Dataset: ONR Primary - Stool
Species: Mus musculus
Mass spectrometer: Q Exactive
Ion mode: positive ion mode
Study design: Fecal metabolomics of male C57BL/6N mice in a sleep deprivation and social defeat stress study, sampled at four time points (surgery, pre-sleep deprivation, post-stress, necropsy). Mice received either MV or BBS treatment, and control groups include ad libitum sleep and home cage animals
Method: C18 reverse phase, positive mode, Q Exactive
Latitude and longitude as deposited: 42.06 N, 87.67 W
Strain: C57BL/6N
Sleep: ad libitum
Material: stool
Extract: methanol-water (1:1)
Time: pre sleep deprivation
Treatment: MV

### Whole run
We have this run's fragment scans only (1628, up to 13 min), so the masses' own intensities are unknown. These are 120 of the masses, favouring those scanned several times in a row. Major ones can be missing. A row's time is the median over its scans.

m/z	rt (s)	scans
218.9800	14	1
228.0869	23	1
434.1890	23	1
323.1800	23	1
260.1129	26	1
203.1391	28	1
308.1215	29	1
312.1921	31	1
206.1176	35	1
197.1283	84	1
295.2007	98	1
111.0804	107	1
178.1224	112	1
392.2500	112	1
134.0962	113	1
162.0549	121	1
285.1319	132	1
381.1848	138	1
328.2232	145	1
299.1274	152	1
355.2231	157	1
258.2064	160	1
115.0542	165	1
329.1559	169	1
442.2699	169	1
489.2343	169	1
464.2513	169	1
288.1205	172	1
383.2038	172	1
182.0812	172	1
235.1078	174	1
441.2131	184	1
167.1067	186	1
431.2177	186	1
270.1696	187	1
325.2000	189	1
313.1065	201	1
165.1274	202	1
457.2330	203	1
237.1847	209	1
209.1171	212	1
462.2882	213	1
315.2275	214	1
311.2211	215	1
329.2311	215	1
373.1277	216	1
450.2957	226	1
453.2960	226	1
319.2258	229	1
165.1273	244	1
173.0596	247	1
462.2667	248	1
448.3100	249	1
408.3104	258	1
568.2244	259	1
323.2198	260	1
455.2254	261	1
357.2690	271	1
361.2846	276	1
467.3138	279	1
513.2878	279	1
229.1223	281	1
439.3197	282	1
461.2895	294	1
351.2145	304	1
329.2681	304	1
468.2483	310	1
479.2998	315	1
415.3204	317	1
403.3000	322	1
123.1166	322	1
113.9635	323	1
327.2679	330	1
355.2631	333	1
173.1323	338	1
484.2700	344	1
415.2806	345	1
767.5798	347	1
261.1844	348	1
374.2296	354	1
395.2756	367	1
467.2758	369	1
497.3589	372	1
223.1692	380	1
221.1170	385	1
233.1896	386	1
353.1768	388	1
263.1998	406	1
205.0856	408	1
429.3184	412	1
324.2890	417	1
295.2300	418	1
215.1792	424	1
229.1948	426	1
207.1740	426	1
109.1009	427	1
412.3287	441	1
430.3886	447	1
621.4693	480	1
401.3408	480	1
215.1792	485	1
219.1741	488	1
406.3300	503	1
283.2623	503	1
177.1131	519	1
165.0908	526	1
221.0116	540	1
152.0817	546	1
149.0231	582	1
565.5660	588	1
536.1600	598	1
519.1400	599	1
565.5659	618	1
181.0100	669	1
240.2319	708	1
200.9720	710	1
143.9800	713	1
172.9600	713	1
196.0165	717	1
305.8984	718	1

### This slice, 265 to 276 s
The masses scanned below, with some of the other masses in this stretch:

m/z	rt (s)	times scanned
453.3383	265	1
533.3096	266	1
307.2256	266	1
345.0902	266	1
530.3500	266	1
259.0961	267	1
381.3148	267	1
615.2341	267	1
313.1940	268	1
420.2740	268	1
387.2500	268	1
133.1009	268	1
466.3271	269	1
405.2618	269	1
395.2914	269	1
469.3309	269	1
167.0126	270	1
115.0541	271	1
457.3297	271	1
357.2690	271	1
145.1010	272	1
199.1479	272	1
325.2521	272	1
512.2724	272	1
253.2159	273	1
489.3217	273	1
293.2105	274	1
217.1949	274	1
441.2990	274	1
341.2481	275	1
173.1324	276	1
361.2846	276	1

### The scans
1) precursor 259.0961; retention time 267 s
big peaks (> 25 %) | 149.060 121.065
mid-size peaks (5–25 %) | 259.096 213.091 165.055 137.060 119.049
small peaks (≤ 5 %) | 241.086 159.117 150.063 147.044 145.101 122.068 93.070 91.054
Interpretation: [M+H]+ of C15H14O4: O-Desmethylangolensin, CC(C(=O)c1ccc(O)cc1O)c1ccc(O)cc1. Confidence 0.97. Class: Stilbenes.
Fragment ions: 119.049 C8H7O+; 121.065 C8H9O+ (piece *C(C)c1ccc(O)cc1); 137.060 C8H9O2+; 149.060 C9H9O2+ (piece *C(=O)C(C)c1ccc(O)cc1); 165.055 C9H9O3+ (piece *C(C)C(=O)c1ccc(O)cc1O); 213.091 C14H13O2+; 259.096 C15H15O4+ precursor
Possible structures for C15H14O4 [M+H]+ (probability): O-Desmethylangolensin, CC(C(=O)c1ccc(O)cc1O)c1ccc(O)cc1: 0.97; other: 0.03

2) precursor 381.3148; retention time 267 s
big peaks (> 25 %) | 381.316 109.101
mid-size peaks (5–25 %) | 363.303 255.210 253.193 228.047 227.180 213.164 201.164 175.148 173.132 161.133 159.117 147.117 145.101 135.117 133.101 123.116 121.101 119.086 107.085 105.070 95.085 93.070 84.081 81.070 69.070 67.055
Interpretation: By mass alone: 173.132 C13H17+, 161.133 C12H17+, 159.117 C12H15+, 147.117 C11H15+, 145.101 C11H13+, 135.117 C10H15+, 133.101 C10H13+, 123.116 C9H15+, 121.101 C9H13+, 119.086 C9H11+, 109.101 C8H13+, 107.085 C8H11+, 105.070 C8H9+, 95.085 C7H11+, 93.070 C7H9+, 84.081 C5H10N+, 81.070 C6H9+, 69.070 C5H9+, 67.055 C5H7+.

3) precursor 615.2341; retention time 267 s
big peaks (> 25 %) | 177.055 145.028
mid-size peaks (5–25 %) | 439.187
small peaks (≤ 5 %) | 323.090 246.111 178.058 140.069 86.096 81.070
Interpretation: Ion formula probably C34H35N2O9+. Confidence 0.66.
Fragment ions: 145.028 C9H5O2+; 177.055 C10H9O3+; 439.187 C24H27N2O6+

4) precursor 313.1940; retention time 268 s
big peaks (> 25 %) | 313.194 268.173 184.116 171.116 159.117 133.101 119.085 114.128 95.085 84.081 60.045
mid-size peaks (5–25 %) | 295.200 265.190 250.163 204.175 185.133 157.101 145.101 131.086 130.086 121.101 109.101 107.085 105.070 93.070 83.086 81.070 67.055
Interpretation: Ion formula probably C16H29N2O2S+. Confidence 0.50.
Fragment ions: 60.045 C2H6NO+; 67.055 C5H7+; 81.070 C6H9+; 83.086 C6H11+; 84.081 C5H10N+; 93.070 C7H9+; 95.085 C7H11+; 105.070 C8H9+; 107.085 C8H11+; 109.101 C8H13+; 114.128 C7H16N+; 119.085 C9H11+; 121.101 C9H13+; 130.086 C6H12NO2+; 131.086 C10H11+; 133.101 C10H13+; 145.101 C11H13+; 157.101 C12H13+; 159.117 C12H15+; 171.116 C13H15+; 184.116 C10H18NS+; 185.133 C14H17+; 204.175 C14H22N+; 250.163 C15H24NS+; 265.190 C15H25N2O2+; 268.173 C15H26NOS+; 313.194 C16H29N2O2S+ precursor

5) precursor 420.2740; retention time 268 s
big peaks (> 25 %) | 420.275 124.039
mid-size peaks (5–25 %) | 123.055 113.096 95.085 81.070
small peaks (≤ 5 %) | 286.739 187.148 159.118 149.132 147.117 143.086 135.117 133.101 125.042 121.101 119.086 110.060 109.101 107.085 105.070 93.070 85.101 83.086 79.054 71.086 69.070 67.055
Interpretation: Ranked ion formulas (unconfirmed): C24H38NO5+, score 0.86. Under C24H38NO5+: fragments: 113.096 C7H13O+, 95.085 C7H11+, 85.101 C6H13+, 81.070 C6H9+.

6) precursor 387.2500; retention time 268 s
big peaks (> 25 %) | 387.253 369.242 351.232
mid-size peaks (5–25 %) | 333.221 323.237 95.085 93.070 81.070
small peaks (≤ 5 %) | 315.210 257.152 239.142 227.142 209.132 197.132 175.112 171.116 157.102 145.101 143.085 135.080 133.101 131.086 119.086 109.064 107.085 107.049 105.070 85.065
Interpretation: Composition C24H35O4+; not identified further. Confidence 1.00. Class: Steroids and steroid derivatives.
Fragment ions: 81.070 C6H9+; 85.065 C5H9O+; 93.070 C7H9+; 95.085 C7H11+; 105.070 C8H9+; 107.049 C7H7O+; 107.085 C8H11+; 109.064 C7H9O+; 119.086 C9H11+; 131.086 C10H11+; 133.101 C10H13+; 135.080 C9H11O+; 143.085 C11H11+; 145.101 C11H13+; 157.102 C12H13+; 171.116 C13H15+; 175.112 C12H15O+; 197.132 C15H17+; 209.132 C16H17+; 239.142 C17H19O+; 315.210 C24H27+; 323.237 C23H31O+; 333.221 C24H29O+; 351.232 C24H31O2+; 369.242 C24H33O3+; 387.253 C24H35O4+ precursor
Possible structures (probability): 12alpha-hydroxy-3-oxochola-4,6-dien-24-oate, CC(CCC(=O)O)C1CCC2C3C=CC4=CC(=O)CCC4(C)C3CC(O)C12C as [M+H]+: 0.20; 3alpha,12alpha-Dihydroxy-6-oxo-5beta-chol-7-en-24-oic Acid, CC(CCC(=O)O)C1CCC2C3=CC(=O)C4CC(O)CCC4(C)C3CC(O)C21C as [M+H-H2O]+: 0.06; other: 0.74

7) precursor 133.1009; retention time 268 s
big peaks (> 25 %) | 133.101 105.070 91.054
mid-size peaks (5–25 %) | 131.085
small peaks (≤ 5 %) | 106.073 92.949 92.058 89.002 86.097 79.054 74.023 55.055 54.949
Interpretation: Composition C10H13+; not identified further. Confidence 1.00.
Fragment ions: 91.054 C7H7+; 105.070 C8H9+; 133.101 C10H13+ precursor

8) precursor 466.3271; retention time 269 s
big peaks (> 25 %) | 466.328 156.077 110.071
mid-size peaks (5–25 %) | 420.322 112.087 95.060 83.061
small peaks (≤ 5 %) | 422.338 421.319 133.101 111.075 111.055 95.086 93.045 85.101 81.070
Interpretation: Composition C25H44N3O5+; not identified further. Confidence 0.99.
Fragment ions: 83.061 C4H7N2+; 95.060 C5H7N2+; 110.071 C5H8N3+; 112.087 C5H10N3+; 156.077 C6H10N3O2+; 420.322 C24H42N3O3+; 466.328 C25H44N3O5+ precursor

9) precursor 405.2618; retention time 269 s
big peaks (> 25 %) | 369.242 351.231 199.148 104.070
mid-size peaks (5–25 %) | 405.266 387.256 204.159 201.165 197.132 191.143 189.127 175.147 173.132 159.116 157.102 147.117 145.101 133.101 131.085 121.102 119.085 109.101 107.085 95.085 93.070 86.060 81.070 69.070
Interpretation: Likely formula C24H36O5 ([M+H]+, ion C24H37O5+). Confidence 0.80. Class: Steroids and steroid derivatives. This scan alone may not settle the call.
Fragment ions: 69.070 C5H9+; 81.070 C6H9+; 93.070 C7H9+; 95.085 C7H11+; 107.085 C8H11+; 109.101 C8H13+; 119.085 C9H11+; 121.102 C9H13+; 131.085 C10H11+; 133.101 C10H13+; 145.101 C11H13+; 147.117 C11H15+; 157.102 C12H13+; 159.116 C12H15+; 173.132 C13H17+; 189.127 C13H17O+; 191.143 C13H19O+; 197.132 C15H17+; 199.148 C15H19+; 201.165 C15H21+; 351.231 C24H31O2+; 369.242 C24H33O3+; 405.266 C24H37O5+ precursor
Possible structures for C24H36O5 [M+H]+ (probability): 3alpha,11-Dihydroxy-12-oxo-5beta-chol-9(11)-en-24-oic Acid, CC(CCC(=O)O)C1CCC2C3CCC4CC(O)CCC4(C)C3=C(O)C(=O)C12C: 0.15; 7beta-hydroxy-3,12-dioxo-5beta-cholan-24-oate, CC(CCC(=O)O)C1CCC2C3C(O)CC4CC(=O)CCC4(C)C3CC(=O)C12C: 0.10; other: 0.75

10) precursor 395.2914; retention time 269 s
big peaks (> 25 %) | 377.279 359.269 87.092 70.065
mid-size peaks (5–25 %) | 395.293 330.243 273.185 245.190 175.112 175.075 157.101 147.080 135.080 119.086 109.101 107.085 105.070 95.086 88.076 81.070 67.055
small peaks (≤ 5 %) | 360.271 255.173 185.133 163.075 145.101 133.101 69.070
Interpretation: Likely formula C22H38N2O4 ([M+H]+, ion C22H39N2O4+). Confidence 0.83.
Fragment ions: 67.055 C5H7+; 70.065 C4H8N+; 81.070 C6H9+; 87.092 C4H11N2+; 88.076 C4H10NO+; 95.086 C7H11+; 105.070 C8H9+; 107.085 C8H11+; 109.101 C8H13+; 119.086 C9H11+; 135.080 C9H11O+; 145.101 C11H13+; 147.080 C10H11O+; 157.101 C12H13+; 163.075 C10H11O2+; 175.075 C11H11O2+; 175.112 C12H15O+; 245.190 C17H25O+; 330.243 C21H32NO2+; 359.269 C22H35N2O2+; 377.279 C22H37N2O3+; 395.293 C22H39N2O4+ precursor

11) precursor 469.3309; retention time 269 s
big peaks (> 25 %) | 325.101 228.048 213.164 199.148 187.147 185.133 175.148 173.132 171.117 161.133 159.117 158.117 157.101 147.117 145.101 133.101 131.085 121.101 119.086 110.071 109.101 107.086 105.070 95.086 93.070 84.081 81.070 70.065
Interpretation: By mass alone: 173.132 C13H17+, 171.117 C13H15+, 161.133 C12H17+, 159.117 C12H15+, 158.117 C8H16NO2+, 157.101 C12H13+, 147.117 C11H15+, 145.101 C11H13+, 133.101 C10H13+, 131.085 C10H11+, 121.101 C9H13+, 119.086 C9H11+, 110.071 C5H8N3+, 109.101 C8H13+, 107.086 C8H11+, 105.070 C8H9+, 95.086 C7H11+, 93.070 C7H9+, 84.081 C5H10N+, 81.070 C6H9+, 70.065 C4H8N+.

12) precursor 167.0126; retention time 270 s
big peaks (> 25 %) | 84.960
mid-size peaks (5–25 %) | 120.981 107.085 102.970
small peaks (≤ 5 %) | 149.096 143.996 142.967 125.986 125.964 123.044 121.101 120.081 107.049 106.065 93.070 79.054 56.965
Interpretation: Reads as inorganic or metal-containing ion. Confidence 0.80.

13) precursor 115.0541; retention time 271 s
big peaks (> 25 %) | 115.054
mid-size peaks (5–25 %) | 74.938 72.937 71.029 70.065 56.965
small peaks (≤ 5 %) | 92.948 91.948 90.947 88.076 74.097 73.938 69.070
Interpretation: No annotation.

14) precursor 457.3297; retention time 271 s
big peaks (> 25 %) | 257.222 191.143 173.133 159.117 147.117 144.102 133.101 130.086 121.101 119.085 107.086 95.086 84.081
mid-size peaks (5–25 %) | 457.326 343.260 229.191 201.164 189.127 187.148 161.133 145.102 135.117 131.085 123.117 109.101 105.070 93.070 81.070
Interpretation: By mass alone: 173.133 C13H17+, 161.133 C12H17+, 159.117 C12H15+, 147.117 C11H15+, 145.102 C11H13+, 144.102 C7H14NO2+, 135.117 C10H15+, 133.101 C10H13+, 131.085 C10H11+, 130.086 C6H12NO2+, 123.117 C9H15+, 121.101 C9H13+, 119.085 C9H11+, 109.101 C8H13+, 107.086 C8H11+, 105.070 C8H9+, 95.086 C7H11+, 93.070 C7H9+, 84.081 C5H10N+, 81.070 C6H9+.

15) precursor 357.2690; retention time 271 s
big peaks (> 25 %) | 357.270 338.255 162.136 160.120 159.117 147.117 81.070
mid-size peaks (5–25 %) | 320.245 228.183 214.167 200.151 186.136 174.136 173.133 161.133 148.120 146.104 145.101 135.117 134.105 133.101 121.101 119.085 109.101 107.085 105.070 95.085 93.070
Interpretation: By mass alone: 147.117 C11H15+, 145.101 C11H13+, 135.117 C10H15+, 133.101 C10H13+, 121.101 C9H13+, 119.085 C9H11+, 109.101 C8H13+, 107.085 C8H11+, 105.070 C8H9+, 95.085 C7H11+, 93.070 C7H9+, 81.070 C6H9+.

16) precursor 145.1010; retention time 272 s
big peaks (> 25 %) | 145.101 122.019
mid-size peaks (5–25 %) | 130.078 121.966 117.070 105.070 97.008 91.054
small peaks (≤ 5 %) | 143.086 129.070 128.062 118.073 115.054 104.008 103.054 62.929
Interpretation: Composition C11H13+; not identified further.

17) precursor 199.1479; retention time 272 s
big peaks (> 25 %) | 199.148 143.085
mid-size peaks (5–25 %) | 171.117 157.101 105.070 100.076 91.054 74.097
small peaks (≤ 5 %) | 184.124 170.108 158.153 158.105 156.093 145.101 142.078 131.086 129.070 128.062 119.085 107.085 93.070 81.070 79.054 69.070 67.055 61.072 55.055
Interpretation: Composition C15H19+; not identified further. Confidence 1.00.
Fragment ions: 55.055 C4H7+; 67.055 C5H7+; 69.070 C5H9+; 79.054 C6H7+; 81.070 C6H9+; 91.054 C7H7+; 93.070 C7H9+; 105.070 C8H9+; 107.085 C8H11+; 119.085 C9H11+; 129.070 C10H9+; 131.086 C10H11+; 143.085 C11H11+; 145.101 C11H13+; 157.101 C12H13+; 171.117 C13H15+; 199.148 C15H19+ precursor

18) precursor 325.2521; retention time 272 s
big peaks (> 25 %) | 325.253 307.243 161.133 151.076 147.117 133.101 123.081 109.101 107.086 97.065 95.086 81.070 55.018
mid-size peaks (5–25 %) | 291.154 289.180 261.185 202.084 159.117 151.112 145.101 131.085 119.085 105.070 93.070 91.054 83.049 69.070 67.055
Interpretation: Ion formula probably C23H33O+. This scan alone may not settle the call. Confidence 0.82.
Fragment ions: 55.018 C3H3O+; 67.055 C5H7+; 69.070 C5H9+; 81.070 C6H9+; 83.049 C5H7O+; 91.054 C7H7+; 93.070 C7H9+; 95.086 C7H11+; 97.065 C6H9O+; 105.070 C8H9+; 107.086 C8H11+; 109.101 C8H13+; 119.085 C9H11+; 123.081 C8H11O+; 131.085 C10H11+; 133.101 C10H13+; 145.101 C11H13+; 147.117 C11H15+; 151.112 C10H15O+; 159.117 C12H15+; 161.133 C12H17+; 307.243 C23H31+; 325.253 C23H33O+ precursor

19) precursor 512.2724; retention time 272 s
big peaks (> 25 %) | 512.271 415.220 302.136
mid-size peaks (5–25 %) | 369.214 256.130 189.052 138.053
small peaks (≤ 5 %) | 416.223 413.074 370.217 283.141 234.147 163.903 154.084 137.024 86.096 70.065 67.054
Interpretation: Likely formula C26H39N3O6 ([M+Na]+, ion C26H39N3NaO6+). Confidence 0.97. Class: Carboxylic acids and derivatives.
Fragment ions: 70.065 C4H8N+; 86.096 C5H12N+; 138.053 C5H9NNaO2+; 154.084 C6H13NNaO2+; 189.052 C9H10NaO3+; 256.130 C14H19NNaO2+; 283.141 C15H20N2NaO2+; 369.214 C20H30N2NaO3+; 415.220 C21H32N2NaO5+; 512.271 C26H39N3NaO6+ precursor

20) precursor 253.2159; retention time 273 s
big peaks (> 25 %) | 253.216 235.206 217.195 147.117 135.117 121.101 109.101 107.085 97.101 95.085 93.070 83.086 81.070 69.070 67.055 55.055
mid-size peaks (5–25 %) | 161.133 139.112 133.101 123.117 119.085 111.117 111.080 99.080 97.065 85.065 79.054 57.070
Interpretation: Composition C16H29O2+; not identified further. Confidence 1.00.
Fragment ions: 55.055 C4H7+; 57.070 C4H9+; 67.055 C5H7+; 69.070 C5H9+; 79.054 C6H7+; 81.070 C6H9+; 83.086 C6H11+; 85.065 C5H9O+; 93.070 C7H9+; 95.085 C7H11+; 97.065 C6H9O+; 97.101 C7H13+; 99.080 C6H11O+; 107.085 C8H11+; 109.101 C8H13+; 111.080 C7H11O+; 111.117 C8H15+; 119.085 C9H11+; 121.101 C9H13+; 123.117 C9H15+; 133.101 C10H13+; 135.117 C10H15+; 139.112 C9H15O+; 217.195 C16H25+; 235.206 C16H27O+; 253.216 C16H29O2+ precursor

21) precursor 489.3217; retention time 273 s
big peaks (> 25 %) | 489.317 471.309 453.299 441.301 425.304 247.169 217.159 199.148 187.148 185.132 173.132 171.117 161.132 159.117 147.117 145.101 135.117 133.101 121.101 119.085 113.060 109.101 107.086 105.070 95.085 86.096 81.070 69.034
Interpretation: By mass alone: 173.132 C13H17+, 171.117 C13H15+, 161.132 C12H17+, 159.117 C12H15+, 147.117 C11H15+, 145.101 C11H13+, 135.117 C10H15+, 133.101 C10H13+, 121.101 C9H13+, 119.085 C9H11+, 113.060 C6H9O2+, 109.101 C8H13+, 107.086 C8H11+, 105.070 C8H9+, 95.085 C7H11+, 86.096 C5H12N+, 81.070 C6H9+, 69.034 C4H5O+. Ranked ion formulas (unconfirmed): C30H41N4O2+, score 0.10.

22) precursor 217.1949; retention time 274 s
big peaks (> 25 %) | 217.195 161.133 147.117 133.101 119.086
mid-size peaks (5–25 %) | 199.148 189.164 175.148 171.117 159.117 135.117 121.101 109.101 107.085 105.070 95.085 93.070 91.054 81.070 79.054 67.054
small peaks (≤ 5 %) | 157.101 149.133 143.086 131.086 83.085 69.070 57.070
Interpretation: Composition C16H25+; not identified further. Confidence 1.00.
Fragment ions: 57.070 C4H9+; 67.054 C5H7+; 69.070 C5H9+; 79.054 C6H7+; 81.070 C6H9+; 83.085 C6H11+; 91.054 C7H7+; 93.070 C7H9+; 95.085 C7H11+; 105.070 C8H9+; 107.085 C8H11+; 109.101 C8H13+; 119.086 C9H11+; 121.101 C9H13+; 131.086 C10H11+; 133.101 C10H13+; 135.117 C10H15+; 147.117 C11H15+; 149.133 C11H17+; 159.117 C12H15+; 161.133 C12H17+; 175.148 C13H19+; 189.164 C14H21+; 217.195 C16H25+ precursor

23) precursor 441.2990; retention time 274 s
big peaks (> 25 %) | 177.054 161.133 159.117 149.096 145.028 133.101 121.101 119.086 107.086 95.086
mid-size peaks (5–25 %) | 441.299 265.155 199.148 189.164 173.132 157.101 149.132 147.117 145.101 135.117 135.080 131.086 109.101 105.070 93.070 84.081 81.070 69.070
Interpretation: By mass alone: 173.132 C13H17+, 159.117 C12H15+, 157.101 C12H13+, 149.132 C11H17+, 149.096 C10H13O+, 147.117 C11H15+, 145.101 C11H13+, 135.117 C10H15+, 135.080 C9H11O+, 133.101 C10H13+, 131.086 C10H11+, 121.101 C9H13+, 119.086 C9H11+, 109.101 C8H13+, 107.086 C8H11+, 105.070 C8H9+, 95.086 C7H11+, 93.070 C7H9+, 84.081 C5H10N+, 81.070 C6H9+, 69.070 C5H9+.

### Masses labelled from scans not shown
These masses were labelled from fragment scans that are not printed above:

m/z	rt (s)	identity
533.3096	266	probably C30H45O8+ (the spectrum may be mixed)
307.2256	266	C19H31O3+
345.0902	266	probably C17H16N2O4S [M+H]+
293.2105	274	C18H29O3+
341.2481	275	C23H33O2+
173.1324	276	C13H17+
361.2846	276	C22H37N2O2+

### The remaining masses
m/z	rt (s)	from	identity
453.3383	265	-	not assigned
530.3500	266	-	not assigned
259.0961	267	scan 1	O-Desmethylangolensin, C15H14O4 [M+H]+
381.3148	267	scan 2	not assigned
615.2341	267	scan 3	tentatively C34H35N2O9+
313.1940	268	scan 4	tentatively C16H29N2O2S+
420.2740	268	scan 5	not assigned
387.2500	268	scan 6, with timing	probably [M+H-H2O]+ of the molecule that gives 405.2618 (C24H36O5)
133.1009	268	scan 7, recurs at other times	C10H13+ (perhaps background, or a peak's tail)
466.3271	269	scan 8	C25H44N3O5+
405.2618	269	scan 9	probably C24H36O5 [M+H]+
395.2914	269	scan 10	probably C22H38N2O4 [M+H]+
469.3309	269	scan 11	not assigned
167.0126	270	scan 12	probably an inorganic or metal-containing ion
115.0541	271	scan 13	not assigned
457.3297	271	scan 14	not assigned
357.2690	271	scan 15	not assigned
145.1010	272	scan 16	probably C11H13+
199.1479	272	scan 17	C15H19+
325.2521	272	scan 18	tentatively C23H33O+
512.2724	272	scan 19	probably C26H39N3O6 [M+Na]+
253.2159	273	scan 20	C16H29O2+
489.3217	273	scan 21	not assigned
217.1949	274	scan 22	C16H25+
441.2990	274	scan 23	not assigned

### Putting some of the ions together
- At 269 s, 2 masses probably come from one molecule, C24H36O5: 405.2618 [M+H]+ and 387.2500 [M+H-H2O]+.